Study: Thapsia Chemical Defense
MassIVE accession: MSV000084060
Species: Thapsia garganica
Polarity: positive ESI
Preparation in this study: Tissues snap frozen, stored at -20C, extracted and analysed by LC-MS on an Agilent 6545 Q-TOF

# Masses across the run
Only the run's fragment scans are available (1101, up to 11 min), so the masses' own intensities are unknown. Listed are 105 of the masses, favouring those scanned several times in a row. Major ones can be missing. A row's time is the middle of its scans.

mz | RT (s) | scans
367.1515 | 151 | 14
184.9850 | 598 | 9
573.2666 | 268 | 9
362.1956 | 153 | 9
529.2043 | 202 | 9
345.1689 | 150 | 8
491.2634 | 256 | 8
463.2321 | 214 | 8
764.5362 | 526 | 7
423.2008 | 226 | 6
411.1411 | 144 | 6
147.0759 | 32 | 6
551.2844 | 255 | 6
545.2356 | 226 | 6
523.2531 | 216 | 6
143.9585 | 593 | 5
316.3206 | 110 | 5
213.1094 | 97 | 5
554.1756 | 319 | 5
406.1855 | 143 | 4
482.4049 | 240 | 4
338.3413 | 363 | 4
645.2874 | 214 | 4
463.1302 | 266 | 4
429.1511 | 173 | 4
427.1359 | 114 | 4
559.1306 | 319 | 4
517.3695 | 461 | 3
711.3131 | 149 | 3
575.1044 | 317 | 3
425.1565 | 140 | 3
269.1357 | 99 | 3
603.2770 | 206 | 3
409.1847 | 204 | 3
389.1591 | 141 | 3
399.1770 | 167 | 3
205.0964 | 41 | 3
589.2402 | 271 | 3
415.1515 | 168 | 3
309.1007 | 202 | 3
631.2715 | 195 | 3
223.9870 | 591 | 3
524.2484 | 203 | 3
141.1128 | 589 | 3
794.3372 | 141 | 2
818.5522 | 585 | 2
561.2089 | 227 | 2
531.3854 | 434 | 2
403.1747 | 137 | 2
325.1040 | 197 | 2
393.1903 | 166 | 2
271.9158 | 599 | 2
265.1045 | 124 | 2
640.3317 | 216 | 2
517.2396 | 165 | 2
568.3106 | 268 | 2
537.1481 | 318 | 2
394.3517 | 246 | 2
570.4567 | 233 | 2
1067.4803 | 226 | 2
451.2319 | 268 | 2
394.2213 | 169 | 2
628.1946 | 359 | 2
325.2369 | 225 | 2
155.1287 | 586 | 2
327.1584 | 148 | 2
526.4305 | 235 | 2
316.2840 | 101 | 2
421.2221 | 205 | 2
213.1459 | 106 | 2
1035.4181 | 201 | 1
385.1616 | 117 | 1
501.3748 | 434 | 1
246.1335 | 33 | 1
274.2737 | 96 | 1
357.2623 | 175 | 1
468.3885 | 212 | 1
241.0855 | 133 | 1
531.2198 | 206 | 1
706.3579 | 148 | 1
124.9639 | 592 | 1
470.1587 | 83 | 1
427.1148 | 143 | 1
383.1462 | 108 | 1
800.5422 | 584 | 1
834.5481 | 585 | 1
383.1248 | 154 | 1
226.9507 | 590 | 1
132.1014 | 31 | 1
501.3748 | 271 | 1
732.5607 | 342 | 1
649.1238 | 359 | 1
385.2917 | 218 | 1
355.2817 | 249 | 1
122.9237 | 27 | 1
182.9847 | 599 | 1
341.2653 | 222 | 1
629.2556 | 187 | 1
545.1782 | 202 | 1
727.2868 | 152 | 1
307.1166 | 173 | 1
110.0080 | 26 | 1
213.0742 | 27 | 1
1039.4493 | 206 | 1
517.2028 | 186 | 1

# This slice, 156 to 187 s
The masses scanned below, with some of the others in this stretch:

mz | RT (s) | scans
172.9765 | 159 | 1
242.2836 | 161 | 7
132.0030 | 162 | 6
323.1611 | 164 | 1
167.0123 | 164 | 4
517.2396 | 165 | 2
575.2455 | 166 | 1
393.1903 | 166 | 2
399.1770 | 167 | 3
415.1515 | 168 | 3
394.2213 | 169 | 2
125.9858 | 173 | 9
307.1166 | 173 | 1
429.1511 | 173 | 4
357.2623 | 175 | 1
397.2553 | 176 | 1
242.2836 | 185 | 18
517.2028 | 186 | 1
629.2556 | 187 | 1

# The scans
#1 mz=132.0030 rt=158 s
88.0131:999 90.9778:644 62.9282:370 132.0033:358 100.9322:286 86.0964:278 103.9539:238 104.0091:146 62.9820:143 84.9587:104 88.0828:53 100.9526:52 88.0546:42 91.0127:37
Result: Probably not a sample metabolite as such: salt cluster ion, C3H4NO2Na2+. This scan alone may not settle the call.

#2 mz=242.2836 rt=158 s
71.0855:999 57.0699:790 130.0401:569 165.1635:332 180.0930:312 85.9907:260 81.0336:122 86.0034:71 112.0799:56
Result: The ion is C16H36N+.
Peak assignments: 57.0699 C4H9+; 71.0855 C5H11+

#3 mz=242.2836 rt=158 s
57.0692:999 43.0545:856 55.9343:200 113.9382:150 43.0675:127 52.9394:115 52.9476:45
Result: The ion is C16H36N+. Likely class: Organonitrogen compounds.
Peak assignments: 43.0545 C3H7+; 57.0692 C4H9+

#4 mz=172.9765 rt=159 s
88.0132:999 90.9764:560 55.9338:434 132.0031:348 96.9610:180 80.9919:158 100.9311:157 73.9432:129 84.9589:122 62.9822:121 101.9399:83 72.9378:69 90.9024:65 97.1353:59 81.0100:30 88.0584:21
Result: Likely inorganic or metal-containing ion.

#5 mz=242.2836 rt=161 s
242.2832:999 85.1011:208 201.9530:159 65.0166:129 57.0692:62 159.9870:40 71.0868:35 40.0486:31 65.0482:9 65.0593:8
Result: The ion is C16H36N+.

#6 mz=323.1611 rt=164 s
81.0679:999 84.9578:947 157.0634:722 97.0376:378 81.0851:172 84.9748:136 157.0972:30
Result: [M+Na]+ of C19H24O3; best candidate, uncertain: Prallethrin, C#CCC1=C(C)C(OC(=O)C2C(C=C(C)C)C2(C)C)CC1=O.
Peak assignments: 157.0634 C11H9O+
Candidates for C19H24O3 [M+Na]+, with the chance of each: Prallethrin, C#CCC1=C(C)C(OC(=O)C2C(C=C(C)C)C2(C)C)CC1=O (0.52); something else (0.48)

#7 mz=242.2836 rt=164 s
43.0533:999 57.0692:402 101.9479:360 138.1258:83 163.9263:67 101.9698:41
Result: The ion is C16H36N+. Likely class: Organonitrogen compounds.
Peak assignments: 43.0533 C3H7+; 57.0692 C4H9+

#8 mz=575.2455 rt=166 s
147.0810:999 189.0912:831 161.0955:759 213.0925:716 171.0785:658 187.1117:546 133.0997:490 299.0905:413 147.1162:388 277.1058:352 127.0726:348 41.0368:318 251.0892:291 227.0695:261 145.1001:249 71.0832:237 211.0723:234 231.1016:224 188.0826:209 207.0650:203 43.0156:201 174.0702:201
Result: Ion C28H40NaO11+, likely [M+Na]+ of C28H40O11; structure open. Another ion of the same compound would help confirm this.
Peak assignments: 127.0726 C5H12NaO2+; 133.0997 C10H13+; 145.1001 C11H13+; 147.0810 C10H11O+; 147.1162 C11H15+; 161.0955 C11H13O+; 171.0785 C10H12NaO+; 187.1117 C13H15O+; 188.0826 C12H12O2+•; 189.0912 C12H13O2+; 207.0650 C11H11O4+; 211.0723 C12H12NaO2+; 227.0695 C14H11O3+; 231.1016 C14H15O3+; 299.0905 C17H15O5+

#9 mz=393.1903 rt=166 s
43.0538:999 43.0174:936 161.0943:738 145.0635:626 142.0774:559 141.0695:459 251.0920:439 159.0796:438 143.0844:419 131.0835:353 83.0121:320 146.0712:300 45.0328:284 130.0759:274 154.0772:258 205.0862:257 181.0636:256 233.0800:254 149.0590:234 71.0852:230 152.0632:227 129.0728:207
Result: Ion C21H29O7+, likely [M+H]+ of C21H28O7; structure open.
Peak assignments: 43.0174 C2H3O+; 43.0538 C3H7+; 45.0328 C2H5O+; 71.0852 C5H11+; 83.0121 C4H3O2+; 141.0695 C11H9+; 142.0774 C11H10+•; 143.0844 C11H11+; 145.0635 C10H9O+; 146.0712 C10H10O+•; 149.0590 C9H9O2+; 154.0772 C12H10+•; 159.0796 C11H11O+; 181.0636 C13H9O+; 205.0862 C12H13O3+; 233.0800 C13H13O4+; 251.0920 C13H15O5+

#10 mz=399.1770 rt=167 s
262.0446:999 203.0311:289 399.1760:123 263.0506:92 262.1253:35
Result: Ion formula probably C21H28NaO6+.
Peak assignments: 203.0311 C9H8NaO4+; 399.1760 C21H28NaO6+ precursor

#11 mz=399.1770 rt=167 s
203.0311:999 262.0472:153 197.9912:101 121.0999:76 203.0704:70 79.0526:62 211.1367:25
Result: The ion is C21H28NaO6+.
Peak assignments: 121.0999 C9H13+; 203.0311 C9H8NaO4+; 203.0704 C12H11O3+

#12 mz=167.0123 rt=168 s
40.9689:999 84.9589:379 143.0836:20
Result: Likely inorganic or metal-containing ion.

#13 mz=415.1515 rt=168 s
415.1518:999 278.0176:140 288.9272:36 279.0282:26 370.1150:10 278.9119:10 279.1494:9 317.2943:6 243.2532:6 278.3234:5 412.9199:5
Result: Tentative formulas, best first: C24H24NaO5+ 0.15. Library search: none.

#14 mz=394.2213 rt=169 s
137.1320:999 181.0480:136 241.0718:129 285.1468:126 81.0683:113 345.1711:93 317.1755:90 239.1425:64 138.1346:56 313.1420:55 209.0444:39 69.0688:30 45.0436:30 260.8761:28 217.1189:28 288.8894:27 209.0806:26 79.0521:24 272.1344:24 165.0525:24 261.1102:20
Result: Ion formula probably C21H32NO6+.
Peak assignments: 137.1320 C10H17+; 181.0480 C9H9O4+; 285.1468 C18H21O3+; 313.1420 C19H21O4+; 317.1755 C19H25O4+ (C2H7NO2 lost); 345.1711 C20H25O5+

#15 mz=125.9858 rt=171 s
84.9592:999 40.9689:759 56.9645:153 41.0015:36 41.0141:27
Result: Likely inorganic or metal-containing ion.

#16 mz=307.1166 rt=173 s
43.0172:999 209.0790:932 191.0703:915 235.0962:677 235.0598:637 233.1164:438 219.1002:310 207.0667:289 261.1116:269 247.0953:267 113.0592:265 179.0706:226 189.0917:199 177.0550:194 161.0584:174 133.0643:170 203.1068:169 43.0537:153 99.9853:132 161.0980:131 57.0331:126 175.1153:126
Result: Ion C16H19O6+, likely [M+H]+ of C16H18O6; structure open.
Peak assignments: 43.0172 C2H3O+; 43.0537 C3H7+; 57.0331 C3H5O+; 113.0592 C6H9O2+; 133.0643 C9H9O+; 161.0584 C10H9O2+; 177.0550 C10H9O3+; 179.0706 C10H11O3+; 189.0917 C12H13O2+; 191.0703 C11H11O3+; 203.1068 C13H15O2+; 209.0790 C11H13O4+ (C5H6O2 lost); 219.1002 C13H15O3+ (C3H4O3 lost); 233.1164 C14H17O3+ (C2H2O3 lost); 235.0598 C12H11O5+ (C4H8O lost); 235.0962 C13H15O4+ (C3H4O2 lost); 247.0953 C14H15O4+ (C2H4O2 lost); 261.1116 C15H17O4+ (CH2O2 lost)

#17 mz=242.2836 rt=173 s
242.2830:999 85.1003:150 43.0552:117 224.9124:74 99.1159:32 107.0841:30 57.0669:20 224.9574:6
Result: The ion is C16H36N+. Likely class: Organonitrogen compounds.
Peak assignments: 43.0552 C3H7+; 85.1003 C6H13+; 99.1159 C7H15+; 242.2830 C16H36N+ precursor

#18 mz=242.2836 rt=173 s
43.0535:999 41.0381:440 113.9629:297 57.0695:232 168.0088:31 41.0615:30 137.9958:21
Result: The ion is C16H36N+. Likely class: Organonitrogen compounds.
Peak assignments: 41.0381 C3H5+; 43.0535 C3H7+; 57.0695 C4H9+

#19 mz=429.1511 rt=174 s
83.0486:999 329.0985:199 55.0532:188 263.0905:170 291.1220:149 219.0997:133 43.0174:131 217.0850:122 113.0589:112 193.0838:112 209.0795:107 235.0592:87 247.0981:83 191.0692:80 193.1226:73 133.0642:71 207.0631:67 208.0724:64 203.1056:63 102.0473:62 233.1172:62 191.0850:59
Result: Ion C21H26NaO8+, likely [M+Na]+ of C21H26O8; structure open.
Peak assignments: 43.0174 C2H3O+; 55.0532 C4H7+; 83.0486 C5H7O+; 113.0589 C6H9O2+; 133.0642 C9H9O+; 191.0692 C11H11O3+; 191.0850 C15H11+; 193.0838 C9H14NaO3+; 193.1226 C12H17O2+; 203.1056 C13H15O2+; 209.0795 C11H13O4+; 217.0850 C13H13O3+; 233.1172 C14H17O3+; 235.0592 C12H11O5+; 263.0905 C14H15O5+; 291.1220 C16H19O5+; 329.0985 C16H18NaO6+

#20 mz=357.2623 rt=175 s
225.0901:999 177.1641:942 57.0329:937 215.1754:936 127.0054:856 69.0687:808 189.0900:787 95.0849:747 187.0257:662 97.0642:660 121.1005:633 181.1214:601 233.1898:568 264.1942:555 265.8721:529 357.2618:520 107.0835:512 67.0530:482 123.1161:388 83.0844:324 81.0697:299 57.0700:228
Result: Ion formula probably C20H37O5+.
Peak assignments: 57.0329 C3H5O+; 57.0700 C4H9+; 67.0530 C5H7+; 69.0687 C5H9+; 81.0697 C6H9+; 83.0844 C6H11+; 95.0849 C7H11+; 97.0642 C6H9O+; 121.1005 C9H13+; 123.1161 C9H15+; 177.1641 C13H21+; 181.1214 C11H17O2+; 189.0900 C12H13O2+; 357.2618 C20H37O5+ precursor

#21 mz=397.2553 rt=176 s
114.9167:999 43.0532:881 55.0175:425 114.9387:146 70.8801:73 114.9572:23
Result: Ion formula probably C22H37O6+. This scan alone may not settle the call.
Peak assignments: 43.0532 C3H7+; 55.0175 C3H3O+
Candidates, with the chance of each: Ascorbyl palmitate, CCCCCCCCCCCCCCCC(=O)OCC(O)C1OC(=O)C(O)=C1O as [M+H-H2O]+ (0.19); C=C(C)C(=O)OC(C)C1(C(=O)OC(C)(C)C)CCCCC1C(=O)OC(C)(C)C as [M+H]+ (0.03); something else (0.78)

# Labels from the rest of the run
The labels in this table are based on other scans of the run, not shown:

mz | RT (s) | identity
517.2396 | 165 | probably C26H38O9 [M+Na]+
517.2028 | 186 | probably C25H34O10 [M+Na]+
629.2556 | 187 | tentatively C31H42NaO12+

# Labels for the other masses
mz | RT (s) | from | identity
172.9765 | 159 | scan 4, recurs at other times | probably an inorganic or metal-containing ion (perhaps background, or a peak's tail)
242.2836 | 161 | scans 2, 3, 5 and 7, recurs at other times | C16H36N+ (perhaps background, or a peak's tail)
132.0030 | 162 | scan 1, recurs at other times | probably a salt cluster ion (perhaps background, or a peak's tail)
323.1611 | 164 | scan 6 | tentatively Prallethrin, C19H24O3 [M+Na]+
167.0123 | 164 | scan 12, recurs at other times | probably an inorganic or metal-containing ion (perhaps background, or a peak's tail)
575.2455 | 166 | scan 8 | probably C28H40O11 [M+Na]+
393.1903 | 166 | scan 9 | probably C21H28O7 [M+H]+
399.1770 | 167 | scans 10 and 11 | tentatively C21H28NaO6+
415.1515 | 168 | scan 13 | unknown
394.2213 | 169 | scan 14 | tentatively C21H32NO6+
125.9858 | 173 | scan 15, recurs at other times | probably an inorganic or metal-containing ion (perhaps background, or a peak's tail)
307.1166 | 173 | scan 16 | probably C16H18O6 [M+H]+
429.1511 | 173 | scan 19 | probably C21H26O8 [M+Na]+
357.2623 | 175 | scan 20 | tentatively C20H37O5+
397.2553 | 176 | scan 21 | tentatively C22H37O6+
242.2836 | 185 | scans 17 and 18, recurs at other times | C16H36N+ (perhaps background, or a peak's tail)